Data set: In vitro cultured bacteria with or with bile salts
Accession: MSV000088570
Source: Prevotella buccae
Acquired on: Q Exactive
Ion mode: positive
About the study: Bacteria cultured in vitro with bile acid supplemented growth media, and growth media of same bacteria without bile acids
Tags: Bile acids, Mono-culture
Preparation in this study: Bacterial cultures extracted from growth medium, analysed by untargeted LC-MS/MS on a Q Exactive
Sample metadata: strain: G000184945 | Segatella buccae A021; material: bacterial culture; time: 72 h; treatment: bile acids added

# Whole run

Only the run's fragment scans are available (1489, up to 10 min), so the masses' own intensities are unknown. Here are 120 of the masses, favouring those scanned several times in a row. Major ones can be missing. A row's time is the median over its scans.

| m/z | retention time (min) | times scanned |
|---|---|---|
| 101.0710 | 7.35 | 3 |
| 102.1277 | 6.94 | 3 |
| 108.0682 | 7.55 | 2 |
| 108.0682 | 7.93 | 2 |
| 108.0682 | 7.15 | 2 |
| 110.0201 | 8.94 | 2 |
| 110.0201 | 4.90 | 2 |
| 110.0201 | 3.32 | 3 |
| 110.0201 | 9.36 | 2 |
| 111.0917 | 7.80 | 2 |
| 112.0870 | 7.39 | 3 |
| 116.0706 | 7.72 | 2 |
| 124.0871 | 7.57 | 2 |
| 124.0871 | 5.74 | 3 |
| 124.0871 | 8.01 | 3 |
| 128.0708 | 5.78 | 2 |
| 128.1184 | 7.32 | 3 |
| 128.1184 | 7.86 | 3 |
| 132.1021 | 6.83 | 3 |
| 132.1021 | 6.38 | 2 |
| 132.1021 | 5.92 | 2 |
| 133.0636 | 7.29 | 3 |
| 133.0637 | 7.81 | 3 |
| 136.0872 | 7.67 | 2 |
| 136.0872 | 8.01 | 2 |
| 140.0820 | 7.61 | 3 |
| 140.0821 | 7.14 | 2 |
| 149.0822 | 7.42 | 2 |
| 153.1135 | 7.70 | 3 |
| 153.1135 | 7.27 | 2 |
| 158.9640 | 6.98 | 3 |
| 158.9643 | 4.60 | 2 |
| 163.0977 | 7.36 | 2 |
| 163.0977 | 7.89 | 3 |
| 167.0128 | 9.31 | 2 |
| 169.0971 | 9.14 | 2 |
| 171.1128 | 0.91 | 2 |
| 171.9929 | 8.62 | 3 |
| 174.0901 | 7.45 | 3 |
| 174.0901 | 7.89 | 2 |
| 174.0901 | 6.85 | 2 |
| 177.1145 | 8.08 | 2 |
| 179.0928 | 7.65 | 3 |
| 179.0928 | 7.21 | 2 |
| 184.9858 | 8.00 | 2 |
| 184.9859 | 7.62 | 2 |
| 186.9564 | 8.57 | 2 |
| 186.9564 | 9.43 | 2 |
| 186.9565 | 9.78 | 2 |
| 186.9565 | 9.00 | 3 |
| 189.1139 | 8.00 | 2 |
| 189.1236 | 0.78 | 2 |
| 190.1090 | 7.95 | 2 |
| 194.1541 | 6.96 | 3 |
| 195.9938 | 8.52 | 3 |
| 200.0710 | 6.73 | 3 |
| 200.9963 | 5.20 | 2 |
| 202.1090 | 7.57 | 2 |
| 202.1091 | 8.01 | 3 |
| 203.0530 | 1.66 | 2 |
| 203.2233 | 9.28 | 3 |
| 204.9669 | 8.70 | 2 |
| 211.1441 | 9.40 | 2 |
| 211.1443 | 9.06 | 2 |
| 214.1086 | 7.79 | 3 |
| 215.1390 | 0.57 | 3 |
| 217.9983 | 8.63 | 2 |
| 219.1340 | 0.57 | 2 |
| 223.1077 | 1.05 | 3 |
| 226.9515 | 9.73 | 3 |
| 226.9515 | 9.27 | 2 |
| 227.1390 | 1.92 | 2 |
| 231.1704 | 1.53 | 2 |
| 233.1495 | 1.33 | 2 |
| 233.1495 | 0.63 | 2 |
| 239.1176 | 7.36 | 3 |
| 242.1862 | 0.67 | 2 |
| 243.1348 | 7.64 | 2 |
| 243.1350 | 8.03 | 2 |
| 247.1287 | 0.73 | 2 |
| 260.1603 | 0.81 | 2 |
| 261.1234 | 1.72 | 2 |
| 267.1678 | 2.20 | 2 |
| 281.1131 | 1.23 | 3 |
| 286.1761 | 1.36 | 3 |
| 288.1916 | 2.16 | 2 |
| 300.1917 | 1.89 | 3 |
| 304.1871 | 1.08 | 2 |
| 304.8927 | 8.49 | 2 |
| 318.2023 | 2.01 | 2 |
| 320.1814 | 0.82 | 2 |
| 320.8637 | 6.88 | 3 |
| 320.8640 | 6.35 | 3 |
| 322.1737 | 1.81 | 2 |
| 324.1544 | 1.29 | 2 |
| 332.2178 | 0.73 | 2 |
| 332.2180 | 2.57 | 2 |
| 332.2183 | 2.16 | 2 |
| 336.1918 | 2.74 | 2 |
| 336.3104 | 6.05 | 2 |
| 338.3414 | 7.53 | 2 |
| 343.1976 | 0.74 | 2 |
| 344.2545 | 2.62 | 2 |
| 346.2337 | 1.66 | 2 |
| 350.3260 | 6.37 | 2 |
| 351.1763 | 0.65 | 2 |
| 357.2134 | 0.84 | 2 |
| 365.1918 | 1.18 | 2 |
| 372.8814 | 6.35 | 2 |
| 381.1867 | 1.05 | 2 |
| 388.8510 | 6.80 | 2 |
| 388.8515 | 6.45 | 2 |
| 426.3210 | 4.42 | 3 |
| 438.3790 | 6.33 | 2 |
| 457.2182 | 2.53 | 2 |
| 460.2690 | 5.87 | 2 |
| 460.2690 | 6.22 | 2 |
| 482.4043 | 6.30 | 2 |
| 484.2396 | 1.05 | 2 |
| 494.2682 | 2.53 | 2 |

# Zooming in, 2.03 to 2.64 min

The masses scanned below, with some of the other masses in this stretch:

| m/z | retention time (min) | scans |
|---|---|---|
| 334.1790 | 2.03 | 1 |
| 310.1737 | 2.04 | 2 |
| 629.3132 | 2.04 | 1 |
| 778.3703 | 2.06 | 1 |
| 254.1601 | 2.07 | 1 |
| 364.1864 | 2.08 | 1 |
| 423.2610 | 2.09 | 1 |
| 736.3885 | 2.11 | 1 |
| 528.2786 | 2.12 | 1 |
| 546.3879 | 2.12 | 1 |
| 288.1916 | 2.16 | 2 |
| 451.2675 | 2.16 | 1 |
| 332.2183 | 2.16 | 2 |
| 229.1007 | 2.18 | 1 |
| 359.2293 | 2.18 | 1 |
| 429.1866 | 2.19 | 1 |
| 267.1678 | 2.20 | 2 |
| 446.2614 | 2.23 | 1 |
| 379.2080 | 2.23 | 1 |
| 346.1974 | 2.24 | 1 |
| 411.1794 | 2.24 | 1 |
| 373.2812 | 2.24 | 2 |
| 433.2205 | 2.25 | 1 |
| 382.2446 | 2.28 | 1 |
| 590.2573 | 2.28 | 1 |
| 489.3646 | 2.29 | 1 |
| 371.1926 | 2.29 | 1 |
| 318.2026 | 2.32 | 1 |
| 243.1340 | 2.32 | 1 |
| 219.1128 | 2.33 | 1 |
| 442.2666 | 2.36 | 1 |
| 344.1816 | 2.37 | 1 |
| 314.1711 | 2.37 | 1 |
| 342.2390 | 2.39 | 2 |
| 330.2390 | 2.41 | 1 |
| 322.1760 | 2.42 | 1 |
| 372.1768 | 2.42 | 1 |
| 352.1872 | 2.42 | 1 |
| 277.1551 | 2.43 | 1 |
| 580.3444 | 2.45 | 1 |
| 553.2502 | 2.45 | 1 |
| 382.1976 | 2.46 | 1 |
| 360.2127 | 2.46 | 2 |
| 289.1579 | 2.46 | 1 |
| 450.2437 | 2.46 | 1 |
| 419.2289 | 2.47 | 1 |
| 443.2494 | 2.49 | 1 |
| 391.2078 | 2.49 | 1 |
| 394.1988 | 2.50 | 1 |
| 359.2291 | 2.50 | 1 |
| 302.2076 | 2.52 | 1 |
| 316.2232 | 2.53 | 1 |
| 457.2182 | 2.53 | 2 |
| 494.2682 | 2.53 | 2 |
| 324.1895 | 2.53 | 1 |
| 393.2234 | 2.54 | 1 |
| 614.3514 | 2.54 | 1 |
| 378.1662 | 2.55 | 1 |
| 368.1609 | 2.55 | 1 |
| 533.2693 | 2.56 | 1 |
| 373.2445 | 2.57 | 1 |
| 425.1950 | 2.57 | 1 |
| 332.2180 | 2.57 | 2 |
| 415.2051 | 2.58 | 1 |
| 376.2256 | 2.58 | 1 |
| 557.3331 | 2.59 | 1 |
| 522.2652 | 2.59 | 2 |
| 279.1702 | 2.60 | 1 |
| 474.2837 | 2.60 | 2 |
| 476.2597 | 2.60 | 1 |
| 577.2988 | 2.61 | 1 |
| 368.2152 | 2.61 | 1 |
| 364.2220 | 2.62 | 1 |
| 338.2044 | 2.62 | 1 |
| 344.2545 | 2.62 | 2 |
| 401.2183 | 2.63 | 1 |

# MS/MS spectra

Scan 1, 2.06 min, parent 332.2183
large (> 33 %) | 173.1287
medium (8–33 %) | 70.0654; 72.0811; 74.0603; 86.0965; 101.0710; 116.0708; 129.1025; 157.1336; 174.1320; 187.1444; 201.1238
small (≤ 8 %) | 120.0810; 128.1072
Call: Ion C15H30N3O5+, likely [M+H]+ of C15H29N3O5; structure open. Confidence 0.96.
Assigned peaks: m/z 201.1238 C9H17N2O3+ (loss of C6H13NO2) | m/z 187.1444 C9H19N2O2+ (loss of C6H11NO3) | m/z 173.1287 C8H17N2O2+ (loss of C7H13NO3) | m/z 157.1336 C8H17N2O+ (loss of C7H13NO4) | m/z 129.1025 C6H13N2O+ | m/z 128.1072 C7H14NO+ | m/z 120.0810 C8H10N+ | m/z 116.0708 C5H10NO2+ | m/z 101.0710 C4H9N2O+ | m/z 86.0965 C5H12N+ | m/z 74.0603 C3H8NO+ | m/z 72.0811 C4H10N+ | m/z 70.0654 C4H8N+
Structure candidates for C15H29N3O5 [M+H]+, most likely first: Thr-Val-Leu, CC(C)CC(NC(=O)C(NC(=O)C(N)C(C)O)C(C)C)C(=O)O, p=20% | Thr-Val-Ile, CCC(C)C(NC(=O)C(NC(=O)C(N)C(C)O)C(C)C)C(=O)O, p=14% | not listed, p=66%

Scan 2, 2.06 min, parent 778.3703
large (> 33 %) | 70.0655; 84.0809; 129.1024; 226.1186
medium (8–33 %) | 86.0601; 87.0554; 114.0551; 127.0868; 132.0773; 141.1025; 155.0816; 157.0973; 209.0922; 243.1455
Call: Low-mass fragments fit 157.0973 C7H13N2O2+, 155.0816 C7H11N2O2+, 141.1025 C7H13N2O+, 129.1024 C6H13N2O+, 127.0868 C6H11N2O+, 114.0551 C5H8NO2+, 87.0554 C3H7N2O+, 86.0601 C4H8NO+, 84.0809 C5H10N+, 70.0655 C4H8N+. Possible markers: 84.0809 (lysine or pipecolate immonium), 70.0655 (proline immonium).

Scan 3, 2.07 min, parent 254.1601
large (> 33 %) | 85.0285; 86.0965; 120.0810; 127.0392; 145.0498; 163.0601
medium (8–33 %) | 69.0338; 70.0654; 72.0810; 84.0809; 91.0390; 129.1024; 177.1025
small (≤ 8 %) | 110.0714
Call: Ion formula C10H24NO6+; adduct and structure open. Confidence 1.00.
Assigned peaks: m/z 127.0392 C6H7O3+ | m/z 91.0390 C3H7O3+ (loss of C7H17NO3) | m/z 85.0285 C4H5O2+ | m/z 69.0338 C4H5O+

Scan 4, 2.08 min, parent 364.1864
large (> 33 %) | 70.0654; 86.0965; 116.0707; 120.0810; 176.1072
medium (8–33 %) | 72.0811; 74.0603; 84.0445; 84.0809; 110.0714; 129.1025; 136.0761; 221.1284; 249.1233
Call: Ion formula C18H26N3O5+; adduct and structure open. Another ion of the same compound would help confirm this. Confidence 0.90.
Assigned peaks: m/z 249.1233 C13H17N2O3+ (loss of C5H9NO2) | m/z 221.1284 C12H17N2O2+ (loss of C6H9NO3) | m/z 176.1072 C11H14NO+ (loss of C7H12N2O4) | m/z 136.0761 C8H10NO+ | m/z 129.1025 C6H13N2O+ | m/z 120.0810 C8H10N+ | m/z 116.0707 C5H10NO2+ | m/z 110.0714 C5H8N3+ | m/z 86.0965 C5H12N+ | m/z 84.0809 C5H10N+ | m/z 84.0445 C4H6NO+ | m/z 74.0603 C3H8NO+ | m/z 72.0811 C4H10N+ | m/z 70.0654 C4H8N+

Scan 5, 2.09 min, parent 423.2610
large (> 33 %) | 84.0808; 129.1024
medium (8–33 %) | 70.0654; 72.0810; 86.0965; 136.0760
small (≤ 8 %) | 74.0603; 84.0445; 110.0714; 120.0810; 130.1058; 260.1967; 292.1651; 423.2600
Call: Ion formula probably C21H35N4O5+. This scan alone may not settle the call. Confidence 0.54.
Assigned peaks: m/z 423.2600 C21H35N4O5+ precursor | m/z 292.1651 C15H22N3O3+ (loss of C6H13NO2) | m/z 136.0760 C8H10NO+ | m/z 129.1024 C6H13N2O+ | m/z 120.0810 C8H10N+ | m/z 110.0714 C5H8N3+ | m/z 86.0965 C5H12N+ | m/z 84.0808 C5H10N+ | m/z 84.0445 C4H6NO+ | m/z 72.0810 C4H10N+ | m/z 70.0654 C4H8N+
Structure candidates for C21H34N4O5 [M+H]+, most likely first: Lys-Leu-Tyr, CC(C)CC(NC(=O)C(N)CCCCN)C(=O)NC(Cc1ccc(O)cc1)C(=O)O, p=11% | Lys-Ile-Tyr, CCC(C)C(NC(=O)C(N)CCCCN)C(=O)NC(Cc1ccc(O)cc1)C(=O)O, p=6% | Leu-Lys-Tyr, CC(C)CC(N)C(=O)NC(CCCCN)C(=O)NC(Cc1ccc(O)cc1)C(=O)O, p=5% | not listed, p=78%

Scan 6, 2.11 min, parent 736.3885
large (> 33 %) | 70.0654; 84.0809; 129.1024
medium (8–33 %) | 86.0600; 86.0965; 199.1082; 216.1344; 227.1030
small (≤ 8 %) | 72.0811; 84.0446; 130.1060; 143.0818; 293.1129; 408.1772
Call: Ion C34H54N7O11+, likely [M+H]+ of C34H53N7O11; structure open. Confidence 0.96.
Assigned peaks: m/z 408.1772 C19H26N3O7+ | m/z 293.1129 C14H17N2O5+ | m/z 227.1030 C10H15N2O4+ | m/z 216.1344 C9H18N3O3+ | m/z 199.1082 C9H15N2O3+ | m/z 143.0818 C6H11N2O2+ | m/z 129.1024 C6H13N2O+ | m/z 86.0965 C5H12N+ | m/z 86.0600 C4H8NO+ | m/z 84.0809 C5H10N+ | m/z 84.0446 C4H6NO+ | m/z 72.0811 C4H10N+ | m/z 70.0654 C4H8N+

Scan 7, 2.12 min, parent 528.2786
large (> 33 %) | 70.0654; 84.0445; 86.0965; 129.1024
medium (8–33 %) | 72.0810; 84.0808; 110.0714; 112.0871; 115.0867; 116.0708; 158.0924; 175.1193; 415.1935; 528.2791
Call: Ion formula probably C22H38N7O8+. This spectrum alone may not be enough to confirm it. Confidence 0.51.
Assigned peaks: m/z 528.2791 C22H38N7O8+ precursor | m/z 415.1935 C16H27N6O7+ (loss of C6H11NO) | m/z 175.1193 C6H15N4O2+ | m/z 158.0924 C6H12N3O2+ | m/z 129.1024 C6H13N2O+ | m/z 116.0708 C5H10NO2+ | m/z 115.0867 C5H11N2O+ | m/z 112.0871 C5H10N3+ | m/z 110.0714 C5H8N3+ | m/z 86.0965 C5H12N+ | m/z 84.0808 C5H10N+ | m/z 84.0445 C4H6NO+ | m/z 72.0810 C4H10N+ | m/z 70.0654 C4H8N+

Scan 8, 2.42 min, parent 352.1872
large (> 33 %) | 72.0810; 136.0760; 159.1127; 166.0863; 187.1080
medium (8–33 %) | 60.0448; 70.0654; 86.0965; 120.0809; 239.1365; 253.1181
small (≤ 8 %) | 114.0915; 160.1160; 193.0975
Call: Tentatively Val-Ser-Phe, CC(C)C(N)C(=O)NC(CO)C(=O)NC(Cc1ccccc1)C(=O)O or a related isomer (C17H25N3O5, [M+H]+). Confidence 0.70. Likely class: Polypeptides.
Assigned peaks: m/z 253.1181 C12H17N2O4+ (loss of C5H9NO) | m/z 193.0975 C10H13N2O2+ (loss of C7H13NO3) | m/z 187.1080 C8H15N2O3+ (loss of C9H11NO2) | m/z 166.0863 C9H12NO2+ (loss of C8H14N2O3) | m/z 159.1127 C7H15N2O2+ (loss of C10H11NO3) | m/z 136.0760 C8H10NO+ | m/z 120.0809 C8H10N+ | m/z 114.0915 C6H12NO+ | m/z 86.0965 C5H12N+ | m/z 72.0810 C4H10N+ | m/z 70.0654 C4H8N+ | m/z 60.0448 C2H6NO+

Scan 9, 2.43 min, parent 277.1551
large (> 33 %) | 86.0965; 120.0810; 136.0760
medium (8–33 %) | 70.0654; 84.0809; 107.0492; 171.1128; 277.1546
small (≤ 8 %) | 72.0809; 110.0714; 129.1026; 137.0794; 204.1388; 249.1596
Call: [M+H]+ of C15H20N2O3; probably Cyclo(Tyr-Leu), CC(C)CC1NC(=O)C(Cc2ccc(O)cc2)NC1=O or a near isomer. Confidence 0.79.
Assigned peaks: m/z 277.1546 C15H21N2O3+ precursor | m/z 249.1596 C14H21N2O2+ (loss of CO) | m/z 204.1388 C13H18NO+ (loss of C2H3NO2) | m/z 171.1128 C8H15N2O2+ (loss of C7H6O) | m/z 136.0760 C8H10NO+ (loss of C7H11NO2) | m/z 129.1026 C6H13N2O+ (loss of C9H8O2) | m/z 120.0810 C8H10N+ (loss of C7H11NO3) | m/z 107.0492 C7H7O+ (loss of C8H14N2O2) | m/z 86.0965 C5H12N+ (loss of C10H9NO3) | m/z 84.0809 C5H10N+ (loss of C10H11NO3) | m/z 72.0809 C4H10N+ | m/z 70.0654 C4H8N+
Structure candidates for C15H20N2O3 [M+H]+, most likely first: Cyclo(Tyr-Leu), CC(C)CC1NC(=O)C(Cc2ccc(O)cc2)NC1=O, p=43% | CCC(C)C1NC(=O)C(Cc2ccc(O)cc2)NC1=O, p=7% | not listed, p=50%

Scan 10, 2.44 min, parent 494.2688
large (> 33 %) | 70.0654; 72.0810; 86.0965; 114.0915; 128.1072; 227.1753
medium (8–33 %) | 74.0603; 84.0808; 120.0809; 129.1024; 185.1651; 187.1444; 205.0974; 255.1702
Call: Low-mass fragments fit 129.1024 C6H13N2O+, 128.1072 C7H14NO+, 120.0809 C8H10N+, 114.0915 C6H12NO+, 86.0965 C5H12N+, 84.0808 C5H10N+, 74.0603 C3H8NO+, 72.0810 C4H10N+, 70.0654 C4H8N+. Possible markers: 120.0809 (phenylalanine immonium), 86.0965 (leucine or isoleucine immonium), 70.0654 (proline immonium). Tentative formulas, best first: C25H40N3O5S+ 0.14.

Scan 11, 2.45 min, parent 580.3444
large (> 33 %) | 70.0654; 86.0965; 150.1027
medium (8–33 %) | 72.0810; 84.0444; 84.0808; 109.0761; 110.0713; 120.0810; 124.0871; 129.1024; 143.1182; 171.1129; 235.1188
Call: Low-mass fragments fit 171.1129 C8H15N2O2+, 150.1027 C8H12N3+, 143.1182 C7H15N2O+, 129.1024 C6H13N2O+, 124.0871 C6H10N3+, 120.0810 C8H10N+, 110.0713 C5H8N3+, 109.0761 C6H9N2+, 86.0965 C5H12N+, 84.0808 C5H10N+, 84.0444 C4H6NO+, 72.0810 C4H10N+, 70.0654 C4H8N+. Possible markers: 120.0810 (phenylalanine immonium), 110.0713 (histidine immonium), 86.0965 (leucine or isoleucine immonium).

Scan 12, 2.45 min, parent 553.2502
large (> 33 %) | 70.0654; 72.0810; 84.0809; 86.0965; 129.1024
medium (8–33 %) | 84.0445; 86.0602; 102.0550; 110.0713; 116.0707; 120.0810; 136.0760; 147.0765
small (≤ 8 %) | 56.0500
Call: Low-mass fragments fit 147.0765 C5H11N2O3+, 136.0760 C8H10NO+, 129.1024 C6H13N2O+, 120.0810 C8H10N+, 116.0707 C5H10NO2+, 110.0713 C5H8N3+, 102.0550 C4H8NO2+, 86.0965 C5H12N+, 86.0602 C4H8NO+, 84.0809 C5H10N+, 84.0445 C4H6NO+, 72.0810 C4H10N+, 70.0654 C4H8N+, 56.0500 C3H6N+. Possible markers: 120.0810 (phenylalanine immonium), 110.0713 (histidine immonium), 86.0965 (leucine or isoleucine immonium). Tentative formulas, best first: C25H37N4O10+ 0.30.

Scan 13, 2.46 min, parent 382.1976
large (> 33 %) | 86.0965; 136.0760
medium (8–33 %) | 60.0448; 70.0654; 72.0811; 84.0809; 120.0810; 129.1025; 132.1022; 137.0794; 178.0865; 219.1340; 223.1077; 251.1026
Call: Ion C18H28N3O6+, likely [M+H]+ of C18H27N3O6; structure open. Confidence 1.00.
Assigned peaks: m/z 251.1026 C12H15N2O4+ (loss of C6H13NO2) | m/z 223.1077 C11H15N2O3+ (loss of C7H13NO3) | m/z 219.1340 C9H19N2O4+ (loss of C9H9NO2) | m/z 178.0865 C10H12NO2+ | m/z 136.0760 C8H10NO+ | m/z 132.1022 C6H14NO2+ | m/z 129.1025 C6H13N2O+ | m/z 120.0810 C8H10N+ | m/z 86.0965 C5H12N+ | m/z 84.0809 C5H10N+ | m/z 72.0811 C4H10N+ | m/z 70.0654 C4H8N+ | m/z 60.0448 C2H6NO+
Structure candidates for C18H27N3O6 [M+H]+, most likely first: Tyr-Ser-Ile, CCC(C)C(NC(=O)C(CO)NC(=O)C(N)Cc1ccc(O)cc1)C(=O)O, p=21% | Tyr-Ser-Leu, CC(C)CC(NC(=O)C(CO)NC(=O)C(N)Cc1ccc(O)cc1)C(=O)O, p=16% | not listed, p=63%

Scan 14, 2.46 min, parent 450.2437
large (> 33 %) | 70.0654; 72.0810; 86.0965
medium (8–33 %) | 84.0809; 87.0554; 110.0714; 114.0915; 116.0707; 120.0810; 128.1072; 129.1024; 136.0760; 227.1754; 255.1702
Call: Low-mass fragments fit 136.0760 C8H10NO+, 129.1024 C6H13N2O+, 128.1072 C7H14NO+, 120.0810 C8H10N+, 116.0707 C5H10NO2+, 114.0915 C6H12NO+, 110.0714 C5H8N3+, 87.0554 C3H7N2O+, 86.0965 C5H12N+, 84.0809 C5H10N+, 72.0810 C4H10N+, 70.0654 C4H8N+. Possible markers: 120.0810 (phenylalanine immonium), 86.0965 (leucine or isoleucine immonium), 84.0809 (lysine or pipecolate immonium).

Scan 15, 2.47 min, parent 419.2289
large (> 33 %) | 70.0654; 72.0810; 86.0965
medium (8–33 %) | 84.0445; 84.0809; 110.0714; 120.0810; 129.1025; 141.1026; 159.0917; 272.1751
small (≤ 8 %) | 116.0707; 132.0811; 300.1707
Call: Ion formula probably C21H31N4O5+. Confidence 0.68.
Assigned peaks: m/z 300.1707 C17H22N3O2+ (loss of C4H9NO3) | m/z 272.1751 C16H22N3O+ (loss of C5H9NO4) | m/z 159.0917 C10H11N2+ | m/z 141.1026 C7H13N2O+ | m/z 132.0811 C9H10N+ | m/z 129.1025 C6H13N2O+ | m/z 120.0810 C8H10N+ | m/z 116.0707 C5H10NO2+ | m/z 110.0714 C5H8N3+ | m/z 86.0965 C5H12N+ | m/z 84.0809 C5H10N+ | m/z 84.0445 C4H6NO+ | m/z 72.0810 C4H10N+ | m/z 70.0654 C4H8N+

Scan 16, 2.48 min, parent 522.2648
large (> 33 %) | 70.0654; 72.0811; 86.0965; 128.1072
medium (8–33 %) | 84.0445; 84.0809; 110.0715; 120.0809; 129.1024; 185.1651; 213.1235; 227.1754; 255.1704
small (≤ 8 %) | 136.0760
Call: Low-mass fragments fit 136.0760 C8H10NO+, 129.1024 C6H13N2O+, 128.1072 C7H14NO+, 120.0809 C8H10N+, 110.0715 C5H8N3+, 86.0965 C5H12N+, 84.0809 C5H10N+, 84.0445 C4H6NO+, 72.0811 C4H10N+, 70.0654 C4H8N+. Possible markers: 120.0809 (phenylalanine immonium), 86.0965 (leucine or isoleucine immonium), 84.0809 (lysine or pipecolate immonium). Tentative formulas, best first: C22H40N3O11+ 0.11.

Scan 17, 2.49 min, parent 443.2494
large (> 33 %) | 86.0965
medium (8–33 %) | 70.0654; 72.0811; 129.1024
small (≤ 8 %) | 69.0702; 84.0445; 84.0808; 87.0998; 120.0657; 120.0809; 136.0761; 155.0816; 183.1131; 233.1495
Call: Ion formula probably C20H35N4O7+. Another ion of the same compound would help confirm this. Confidence 0.88.
Assigned peaks: m/z 233.1495 C10H21N2O4+ | m/z 183.1131 C9H15N2O2+ | m/z 129.1024 C6H13N2O+ | m/z 120.0657 C4H10NO3+ | m/z 86.0965 C5H12N+ | m/z 84.0808 C5H10N+ | m/z 72.0811 C4H10N+ | m/z 70.0654 C4H8N+

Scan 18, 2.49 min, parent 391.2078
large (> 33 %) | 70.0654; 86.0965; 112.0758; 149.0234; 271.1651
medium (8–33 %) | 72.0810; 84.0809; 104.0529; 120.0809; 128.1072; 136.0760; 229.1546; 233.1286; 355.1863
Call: Ion C17H31N2O8+, likely [M+H]+ of C17H30N2O8; structure open. Confidence 0.76. Likely class: Carboxylic acids and derivatives.
Assigned peaks: m/z 355.1863 C17H27N2O6+ (loss of 2 H2O) | m/z 271.1651 C13H23N2O4+ (loss of C4H8O4) | m/z 229.1546 C11H21N2O3+ (loss of C6H10O5) | m/z 149.0234 C8H5O3+ | m/z 136.0760 C8H10NO+ | m/z 128.1072 C7H14NO+ | m/z 120.0809 C8H10N+ | m/z 112.0758 C6H10NO+ | m/z 86.0965 C5H12N+ | m/z 84.0809 C5H10N+ | m/z 72.0810 C4H10N+ | m/z 70.0654 C4H8N+

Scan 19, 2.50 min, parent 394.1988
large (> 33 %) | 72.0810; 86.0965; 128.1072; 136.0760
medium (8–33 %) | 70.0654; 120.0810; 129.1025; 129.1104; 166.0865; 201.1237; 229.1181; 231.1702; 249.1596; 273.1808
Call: Tentatively Glu-Val-Phe, CC(C)C(NC(=O)C(N)CCC(=O)O)C(=O)NC(Cc1ccccc1)C(=O)O or a related isomer (C19H27N3O6, [M+H]+). Confidence 0.51.
Assigned peaks: m/z 273.1808 C13H25N2O4+ (loss of C6H3NO2) | m/z 249.1596 C14H21N2O2+ (loss of C5H7NO4) | m/z 231.1702 C11H23N2O3+ (loss of C8H5NO3) | m/z 229.1181 C10H17N2O4+ (loss of C9H11NO2) | m/z 201.1237 C9H17N2O3+ (loss of C10H11NO3) | m/z 166.0865 C9H12NO2+ | m/z 136.0760 C8H10NO+ | m/z 129.1025 C6H13N2O+ | m/z 128.1072 C7H14NO+ | m/z 120.0810 C8H10N+ | m/z 86.0965 C5H12N+ | m/z 72.0810 C4H10N+ | m/z 70.0654 C4H8N+

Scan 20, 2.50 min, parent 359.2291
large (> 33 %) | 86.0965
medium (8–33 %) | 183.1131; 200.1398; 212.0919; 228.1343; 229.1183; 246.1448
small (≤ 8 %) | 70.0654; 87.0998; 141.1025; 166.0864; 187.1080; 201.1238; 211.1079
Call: Tentatively Leu-Asn-Ile, CCC(C)C(NC(=O)C(CC(N)=O)NC(=O)C(N)CC(C)C)C(=O)O or a related isomer (C16H30N4O5, [M+H]+). Confidence 0.52.
Assigned peaks: m/z 246.1448 C10H20N3O4+ (loss of C6H11NO) | m/z 229.1183 C10H17N2O4+ (loss of C6H14N2O) | m/z 228.1343 C10H18N3O3+ (loss of C6H13NO2) | m/z 212.0919 C10H14NO4+ (loss of C6H17N3O) | m/z 211.1079 C10H15N2O3+ (loss of C6H16N2O2) | m/z 201.1238 C9H17N2O3+ (loss of C7H14N2O2) | m/z 200.1398 C9H18N3O2+ (loss of C7H13NO3) | m/z 187.1080 C8H15N2O3+ (loss of C8H16N2O2) | m/z 183.1131 C9H15N2O2+ (loss of C7H16N2O3) | m/z 166.0864 C9H12NO2+ (loss of C7H19N3O3) | m/z 141.1025 C7H13N2O+ | m/z 86.0965 C5H12N+ | m/z 70.0654 C4H8N+
Structure candidates for C16H30N4O5 [M+H]+, most likely first: Leu-Asn-Ile, CCC(C)C(NC(=O)C(CC(N)=O)NC(=O)C(N)CC(C)C)C(=O)O, p=17% | Ile-Asn-Ile, CCC(C)C(N)C(=O)NC(CC(N)=O)C(=O)NC(C(=O)O)C(C)CC, p=12% | Ile-Asn-Leu, CCC(C)C(N)C(=O)NC(CC(N)=O)C(=O)NC(CC(C)C)C(=O)O, p=7% | Leu-Asn-Leu, CC(C)CC(N)C(=O)NC(CC(N)=O)C(=O)NC(CC(C)C)C(=O)O, p=6% | not listed, p=58%

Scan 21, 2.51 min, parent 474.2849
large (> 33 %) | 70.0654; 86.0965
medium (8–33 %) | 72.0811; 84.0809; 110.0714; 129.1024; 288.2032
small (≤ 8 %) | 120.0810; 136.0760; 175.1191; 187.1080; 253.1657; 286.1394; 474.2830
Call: Low-mass fragments fit 136.0760 C8H10NO+, 129.1024 C6H13N2O+, 120.0810 C8H10N+, 110.0714 C5H8N3+, 86.0965 C5H12N+, 84.0809 C5H10N+, 72.0811 C4H10N+, 70.0654 C4H8N+. Possible markers: 86.0965 (leucine or isoleucine immonium), 70.0654 (proline immonium).

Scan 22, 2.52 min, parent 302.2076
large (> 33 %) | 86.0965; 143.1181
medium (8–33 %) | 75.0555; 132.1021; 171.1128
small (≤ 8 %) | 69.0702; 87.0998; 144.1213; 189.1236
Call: Ion C14H28N3O4+, likely [M+H]+ of C14H27N3O4; structure open. Confidence 0.99.
Assigned peaks: m/z 189.1236 C8H17N2O3+ (loss of C6H11NO) | m/z 171.1128 C8H15N2O2+ (loss of C6H13NO2) | m/z 143.1181 C7H15N2O+ (loss of C7H13NO3) | m/z 132.1021 C6H14NO2+ (loss of C8H14N2O2) | m/z 86.0965 C5H12N+ | m/z 75.0555 C2H7N2O+
Structure candidates for C14H27N3O4 [M+H]+, most likely first: Gly-Ile-Ile, CCC(C)C(NC(=O)C(NC(=O)CN)C(C)CC)C(=O)O, p=17% | Gly-Leu-Ile, CCC(C)C(NC(=O)C(CC(C)C)NC(=O)CN)C(=O)O, p=5% | Gly-Ile-Leu, CCC(C)C(NC(=O)CN)C(=O)NC(CC(C)C)C(=O)O, p=4% | not listed, p=74%

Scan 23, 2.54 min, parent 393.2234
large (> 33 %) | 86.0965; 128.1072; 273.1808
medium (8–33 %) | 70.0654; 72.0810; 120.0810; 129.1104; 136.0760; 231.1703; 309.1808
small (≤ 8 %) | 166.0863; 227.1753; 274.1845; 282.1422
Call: Ion C17H33N2O8+, likely [M+H]+ of C17H32N2O8; structure open. This scan alone may not settle the call. Confidence 0.81.
Assigned peaks: m/z 309.1808 C16H25N2O4+ | m/z 273.1808 C13H25N2O4+ (loss of C4H8O4) | m/z 231.1703 C11H23N2O3+ (loss of C6H10O5) | m/z 227.1753 C12H23N2O2+ (loss of C5H10O6) | m/z 166.0863 C9H12NO2+ | m/z 136.0760 C8H10NO+ | m/z 128.1072 C7H14NO+ | m/z 120.0810 C8H10N+ | m/z 86.0965 C5H12N+ | m/z 72.0810 C4H10N+ | m/z 70.0654 C4H8N+

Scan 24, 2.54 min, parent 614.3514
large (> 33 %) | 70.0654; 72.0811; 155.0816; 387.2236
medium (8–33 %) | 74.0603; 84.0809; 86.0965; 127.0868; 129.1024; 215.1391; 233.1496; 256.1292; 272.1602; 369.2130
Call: Ion C27H48N7O9+, likely [M+H]+ of C27H47N7O9; structure open. Confidence 0.78.
Assigned peaks: m/z 387.2236 C17H31N4O6+ | m/z 272.1602 C12H22N3O4+ | m/z 256.1292 C11H18N3O4+ | m/z 233.1496 C10H21N2O4+ | m/z 215.1391 C10H19N2O3+ | m/z 155.0816 C7H11N2O2+ | m/z 129.1024 C6H13N2O+ | m/z 127.0868 C6H11N2O+ | m/z 86.0965 C5H12N+ | m/z 84.0809 C5H10N+ | m/z 74.0603 C3H8NO+ | m/z 72.0811 C4H10N+ | m/z 70.0654 C4H8N+

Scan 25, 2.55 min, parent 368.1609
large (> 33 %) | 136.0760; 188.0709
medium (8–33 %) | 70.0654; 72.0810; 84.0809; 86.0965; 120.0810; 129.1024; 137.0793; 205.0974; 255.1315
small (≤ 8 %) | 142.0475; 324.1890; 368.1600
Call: Tentatively YW dipeptide, NC(Cc1ccc(O)cc1)C(=O)NC(Cc1c[nH]c2ccccc12)C(=O)O or a related isomer (C20H21N3O4, [M+H]+). Confidence 0.64. Likely class: Carboxylic acids and derivatives.
Assigned peaks: m/z 368.1600 C20H22N3O4+ precursor | m/z 205.0974 C11H13N2O2+ (loss of C9H9NO2) | m/z 188.0709 C11H10NO2+ (loss of C9H12N2O2) | m/z 136.0760 C8H10NO+ | m/z 129.1024 C6H13N2O+ | m/z 120.0810 C8H10N+ | m/z 86.0965 C5H12N+ | m/z 84.0809 C5H10N+ | m/z 72.0810 C4H10N+ | m/z 70.0654 C4H8N+

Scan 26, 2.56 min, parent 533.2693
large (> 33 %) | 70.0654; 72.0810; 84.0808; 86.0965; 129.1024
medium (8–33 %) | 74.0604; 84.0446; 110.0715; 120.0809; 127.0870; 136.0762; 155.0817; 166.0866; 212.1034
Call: Ion formula probably C25H37N6O7+. Another ion of the same compound would help confirm this. Confidence 0.58.
Assigned peaks: m/z 212.1034 C9H14N3O3+ | m/z 166.0866 C9H12NO2+ | m/z 155.0817 C7H11N2O2+ | m/z 136.0762 C8H10NO+ | m/z 129.1024 C6H13N2O+ | m/z 127.0870 C6H11N2O+ | m/z 120.0809 C8H10N+ | m/z 110.0715 C5H8N3+ | m/z 86.0965 C5H12N+ | m/z 84.0808 C5H10N+ | m/z 84.0446 C4H6NO+ | m/z 74.0604 C3H8NO+ | m/z 72.0810 C4H10N+ | m/z 70.0654 C4H8N+

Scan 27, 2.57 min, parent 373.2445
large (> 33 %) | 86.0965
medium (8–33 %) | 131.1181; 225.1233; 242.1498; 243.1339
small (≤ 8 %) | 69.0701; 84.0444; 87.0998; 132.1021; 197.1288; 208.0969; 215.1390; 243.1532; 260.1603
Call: Tentatively Gln-Leu-Ile, CCC(C)C(NC(=O)C(CC(C)C)NC(=O)C(N)CCC(N)=O)C(=O)O or a related isomer (C17H32N4O5, [M+H]+). Confidence 0.51. Likely class: Carboxylic acids and derivatives.
Assigned peaks: m/z 243.1339 C11H19N2O4+ (loss of C6H14N2O) | m/z 242.1498 C11H20N3O3+ (loss of C6H13NO2) | m/z 225.1233 C11H17N2O3+ (loss of C6H16N2O2) | m/z 215.1390 C10H19N2O3+ (loss of C7H14N2O2) | m/z 197.1288 C10H17N2O2+ (loss of C7H16N2O3) | m/z 132.1021 C6H14NO2+ | m/z 131.1181 C6H15N2O+ | m/z 86.0965 C5H12N+

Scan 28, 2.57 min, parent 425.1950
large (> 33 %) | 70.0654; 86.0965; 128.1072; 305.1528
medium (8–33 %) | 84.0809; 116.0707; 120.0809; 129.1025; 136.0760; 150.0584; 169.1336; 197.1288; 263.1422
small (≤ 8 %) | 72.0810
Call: Ion C17H33N2O8S+, likely [M+H]+ of C17H32N2O8S; structure open. Confidence 0.77.
Assigned peaks: m/z 305.1528 C13H25N2O4S+ (loss of C4H8O4) | m/z 263.1422 C11H23N2O3S+ (loss of C6H10O5) | m/z 197.1288 C10H17N2O2+ | m/z 169.1336 C9H17N2O+ | m/z 150.0584 C5H12NO2S+ | m/z 136.0760 C8H10NO+ | m/z 129.1025 C6H13N2O+ | m/z 128.1072 C7H14NO+ | m/z 120.0809 C8H10N+ | m/z 116.0707 C5H10NO2+ | m/z 86.0965 C5H12N+ | m/z 84.0809 C5H10N+ | m/z 72.0810 C4H10N+ | m/z 70.0654 C4H8N+

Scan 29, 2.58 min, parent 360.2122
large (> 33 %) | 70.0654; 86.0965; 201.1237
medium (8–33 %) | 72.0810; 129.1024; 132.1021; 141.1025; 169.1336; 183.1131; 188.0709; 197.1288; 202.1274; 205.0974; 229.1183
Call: Tentatively Leu-Asp-Ile, CCC(C)C(NC(=O)C(CC(=O)O)NC(=O)C(N)CC(C)C)C(=O)O or a related isomer (C16H29N3O6, [M+H]+). Confidence 0.51.
Assigned peaks: m/z 229.1183 C10H17N2O4+ (loss of C6H13NO2) | m/z 201.1237 C9H17N2O3+ (loss of C7H13NO3) | m/z 197.1288 C10H17N2O2+ (loss of C6H13NO4) | m/z 188.0709 C11H10NO2+ | m/z 183.1131 C9H15N2O2+ (loss of C7H15NO4) | m/z 169.1336 C9H17N2O+ (loss of C7H13NO5) | m/z 141.1025 C7H13N2O+ | m/z 132.1021 C6H14NO2+ | m/z 129.1024 C6H13N2O+ | m/z 86.0965 C5H12N+ | m/z 72.0810 C4H10N+ | m/z 70.0654 C4H8N+

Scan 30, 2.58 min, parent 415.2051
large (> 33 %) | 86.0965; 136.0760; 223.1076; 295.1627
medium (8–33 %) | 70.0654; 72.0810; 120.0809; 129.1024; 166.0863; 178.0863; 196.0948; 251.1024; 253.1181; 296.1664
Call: Elutes with scan 23, and together they fit one molecule, C17H32N2O8, as [M+H]+ there and [M+Na]+ here. That would make the ion C17H32N2NaO8+.
Assigned peaks: m/z 295.1627 C13H24N2NaO4+ (loss of C4H8O4) | m/z 223.1076 C11H15N2O3+ | m/z 196.0948 C8H15NNaO3+ | m/z 178.0863 C10H12NO2+ | m/z 166.0863 C9H12NO2+ | m/z 136.0760 C8H10NO+ | m/z 129.1024 C6H13N2O+ | m/z 120.0809 C8H10N+ | m/z 86.0965 C5H12N+ | m/z 72.0810 C4H10N+ | m/z 70.0654 C4H8N+

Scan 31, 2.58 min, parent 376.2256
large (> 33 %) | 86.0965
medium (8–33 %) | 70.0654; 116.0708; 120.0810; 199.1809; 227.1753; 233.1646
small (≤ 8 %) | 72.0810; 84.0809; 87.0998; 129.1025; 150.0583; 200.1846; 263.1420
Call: Low-mass fragments fit 120.0810 C8H10N+, 116.0708 C5H10NO2+, 86.0965 C5H12N+, 72.0810 C4H10N+, 70.0654 C4H8N+. Possible markers: 120.0810 (phenylalanine immonium), 86.0965 (leucine or isoleucine immonium). Tentative formulas, best first: C17H34N3O4S+ 0.10.

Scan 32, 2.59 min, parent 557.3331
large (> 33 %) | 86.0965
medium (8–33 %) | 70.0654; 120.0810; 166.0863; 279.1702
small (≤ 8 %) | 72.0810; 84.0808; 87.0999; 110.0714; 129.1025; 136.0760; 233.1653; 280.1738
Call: Ion formula probably C30H45N4O6+. Confidence 0.86.
Assigned peaks: m/z 279.1702 C15H23N2O3+ | m/z 166.0863 C9H12NO2+ | m/z 129.1025 C6H13N2O+ | m/z 120.0810 C8H10N+ | m/z 86.0965 C5H12N+ | m/z 84.0808 C5H10N+ | m/z 72.0810 C4H10N+ | m/z 70.0654 C4H8N+

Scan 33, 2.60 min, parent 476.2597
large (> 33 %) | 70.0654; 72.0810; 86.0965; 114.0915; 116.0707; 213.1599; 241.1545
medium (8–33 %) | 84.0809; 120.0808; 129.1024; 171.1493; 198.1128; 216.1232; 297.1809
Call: Low-mass fragments fit 171.1493 C9H19N2O+, 129.1024 C6H13N2O+, 120.0808 C8H10N+, 116.0707 C5H10NO2+, 114.0915 C6H12NO+, 86.0965 C5H12N+, 84.0809 C5H10N+, 72.0810 C4H10N+, 70.0654 C4H8N+. Possible markers: 120.0808 (phenylalanine immonium), 86.0965 (leucine or isoleucine immonium), 84.0809 (lysine or pipecolate immonium). Tentative formulas, best first: C21H38N3O9+ 0.28.

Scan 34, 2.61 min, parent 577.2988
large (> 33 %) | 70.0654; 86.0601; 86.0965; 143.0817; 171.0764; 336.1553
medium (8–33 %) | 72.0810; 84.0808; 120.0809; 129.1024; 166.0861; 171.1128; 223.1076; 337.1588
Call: Ion formula probably C27H41N6O8+. Confidence 0.56.
Assigned peaks: m/z 336.1553 C16H22N3O5+ | m/z 223.1076 C11H15N2O3+ | m/z 171.1128 C8H15N2O2+ | m/z 171.0764 C7H11N2O3+ | m/z 166.0861 C9H12NO2+ | m/z 143.0817 C6H11N2O2+ | m/z 129.1024 C6H13N2O+ | m/z 120.0809 C8H10N+ | m/z 86.0965 C5H12N+ | m/z 86.0601 C4H8NO+ | m/z 84.0808 C5H10N+ | m/z 72.0810 C4H10N+ | m/z 70.0654 C4H8N+

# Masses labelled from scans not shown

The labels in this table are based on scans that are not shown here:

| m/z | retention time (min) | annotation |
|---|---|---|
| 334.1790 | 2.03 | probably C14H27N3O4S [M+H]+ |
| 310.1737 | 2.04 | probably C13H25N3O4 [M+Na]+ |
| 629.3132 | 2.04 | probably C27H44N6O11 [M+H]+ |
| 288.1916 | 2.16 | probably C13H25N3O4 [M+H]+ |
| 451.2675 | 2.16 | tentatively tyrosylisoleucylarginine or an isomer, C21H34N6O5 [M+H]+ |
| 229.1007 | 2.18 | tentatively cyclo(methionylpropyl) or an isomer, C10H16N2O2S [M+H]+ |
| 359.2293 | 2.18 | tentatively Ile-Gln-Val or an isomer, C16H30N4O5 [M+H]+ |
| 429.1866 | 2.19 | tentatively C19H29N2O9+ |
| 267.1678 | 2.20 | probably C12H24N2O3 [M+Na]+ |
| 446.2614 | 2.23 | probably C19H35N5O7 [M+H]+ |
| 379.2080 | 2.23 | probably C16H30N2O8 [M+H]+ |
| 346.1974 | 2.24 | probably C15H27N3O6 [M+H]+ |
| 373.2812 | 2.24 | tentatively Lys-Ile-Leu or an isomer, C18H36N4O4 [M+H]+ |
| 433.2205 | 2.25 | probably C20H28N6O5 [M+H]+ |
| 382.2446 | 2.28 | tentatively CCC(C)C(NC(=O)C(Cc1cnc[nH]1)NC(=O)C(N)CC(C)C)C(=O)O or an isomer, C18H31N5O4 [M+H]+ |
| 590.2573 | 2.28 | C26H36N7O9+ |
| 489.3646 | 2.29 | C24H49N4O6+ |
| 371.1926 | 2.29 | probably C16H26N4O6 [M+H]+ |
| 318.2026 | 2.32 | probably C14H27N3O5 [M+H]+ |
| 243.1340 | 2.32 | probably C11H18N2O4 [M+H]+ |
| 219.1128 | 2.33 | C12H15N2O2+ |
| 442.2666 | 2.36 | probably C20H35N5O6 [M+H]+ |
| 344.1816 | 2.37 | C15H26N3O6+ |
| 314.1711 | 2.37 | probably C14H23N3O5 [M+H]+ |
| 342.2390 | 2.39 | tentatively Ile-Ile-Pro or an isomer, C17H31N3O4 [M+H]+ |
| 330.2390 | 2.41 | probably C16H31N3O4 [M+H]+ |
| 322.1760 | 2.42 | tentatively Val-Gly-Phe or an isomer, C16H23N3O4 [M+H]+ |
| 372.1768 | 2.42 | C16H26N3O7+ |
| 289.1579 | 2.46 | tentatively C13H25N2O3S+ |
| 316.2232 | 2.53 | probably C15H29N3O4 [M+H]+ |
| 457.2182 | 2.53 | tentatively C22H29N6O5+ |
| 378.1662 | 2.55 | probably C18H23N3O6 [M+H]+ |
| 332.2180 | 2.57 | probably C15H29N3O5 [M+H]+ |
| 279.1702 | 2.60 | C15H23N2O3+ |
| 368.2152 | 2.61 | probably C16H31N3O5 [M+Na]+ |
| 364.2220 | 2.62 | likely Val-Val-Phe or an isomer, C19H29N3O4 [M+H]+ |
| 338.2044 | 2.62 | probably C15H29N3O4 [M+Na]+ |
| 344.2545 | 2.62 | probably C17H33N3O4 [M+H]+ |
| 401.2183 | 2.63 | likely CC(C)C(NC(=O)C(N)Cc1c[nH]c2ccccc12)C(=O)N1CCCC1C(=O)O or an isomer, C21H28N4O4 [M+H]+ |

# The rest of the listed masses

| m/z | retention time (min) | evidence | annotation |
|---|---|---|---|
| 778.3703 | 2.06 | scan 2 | unknown |
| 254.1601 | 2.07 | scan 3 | C10H24NO6+ |
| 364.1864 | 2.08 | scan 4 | probably C18H26N3O5+ |
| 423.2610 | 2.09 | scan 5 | tentatively C21H35N4O5+ |
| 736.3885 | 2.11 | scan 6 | probably C34H53N7O11 [M+H]+ |
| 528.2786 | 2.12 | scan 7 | tentatively C22H38N7O8+ |
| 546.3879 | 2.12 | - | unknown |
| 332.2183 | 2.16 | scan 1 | probably C15H29N3O5 [M+H]+ |
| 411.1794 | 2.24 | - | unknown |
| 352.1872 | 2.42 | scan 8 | tentatively Val-Ser-Phe or an isomer, C17H25N3O5 [M+H]+ |
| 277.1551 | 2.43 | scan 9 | likely Cyclo(Tyr-Leu) or an isomer, C15H20N2O3 [M+H]+ |
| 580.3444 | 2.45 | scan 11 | unknown |
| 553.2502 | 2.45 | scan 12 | unknown |
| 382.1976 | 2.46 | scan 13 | probably C18H27N3O6 [M+H]+ |
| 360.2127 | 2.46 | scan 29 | tentatively Leu-Asp-Ile or an isomer, C16H29N3O6 [M+H]+ |
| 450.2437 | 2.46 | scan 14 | unknown |
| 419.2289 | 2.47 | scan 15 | tentatively C21H31N4O5+ |
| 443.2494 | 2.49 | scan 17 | tentatively C20H35N4O7+ |
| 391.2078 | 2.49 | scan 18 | probably C17H30N2O8 [M+H]+ |
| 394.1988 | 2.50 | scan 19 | tentatively Glu-Val-Phe or an isomer, C19H27N3O6 [M+H]+ |
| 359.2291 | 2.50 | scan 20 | tentatively Leu-Asn-Ile or an isomer, C16H30N4O5 [M+H]+ |
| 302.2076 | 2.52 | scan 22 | probably C14H27N3O4 [M+H]+ |
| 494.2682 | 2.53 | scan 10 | unknown |
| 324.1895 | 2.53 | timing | probably [M+Na]+ of the molecule that gives 302.2076 (C14H27N3O4) |
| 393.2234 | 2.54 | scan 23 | probably C17H32N2O8 [M+H]+ |
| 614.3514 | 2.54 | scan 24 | probably C27H47N7O9 [M+H]+ |
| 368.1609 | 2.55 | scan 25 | tentatively YW dipeptide or an isomer, C20H21N3O4 [M+H]+ |
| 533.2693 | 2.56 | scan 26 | tentatively C25H37N6O7+ |
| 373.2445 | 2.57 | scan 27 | tentatively Gln-Leu-Ile or an isomer, C17H32N4O5 [M+H]+ |
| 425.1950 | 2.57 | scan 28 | probably C17H32N2O8S [M+H]+ |
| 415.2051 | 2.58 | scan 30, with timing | probably [M+Na]+ of the molecule that gives 393.2234 (C17H32N2O8) |
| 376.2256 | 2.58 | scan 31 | unknown |
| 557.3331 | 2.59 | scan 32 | tentatively C30H45N4O6+ |
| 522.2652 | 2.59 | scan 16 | unknown |
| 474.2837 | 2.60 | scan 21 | unknown |
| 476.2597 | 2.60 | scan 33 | unknown |
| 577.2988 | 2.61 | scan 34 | tentatively C27H41N6O8+ |

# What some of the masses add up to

- At 2.52 min, 2 masses probably come from one molecule, C14H27N3O4: 302.2076 [M+H]+ and 324.1895 [M+Na]+.
- At 2.54 min, 2 masses probably come from one molecule, C17H32N2O8: 393.2234 [M+H]+ and 415.2051 [M+Na]+.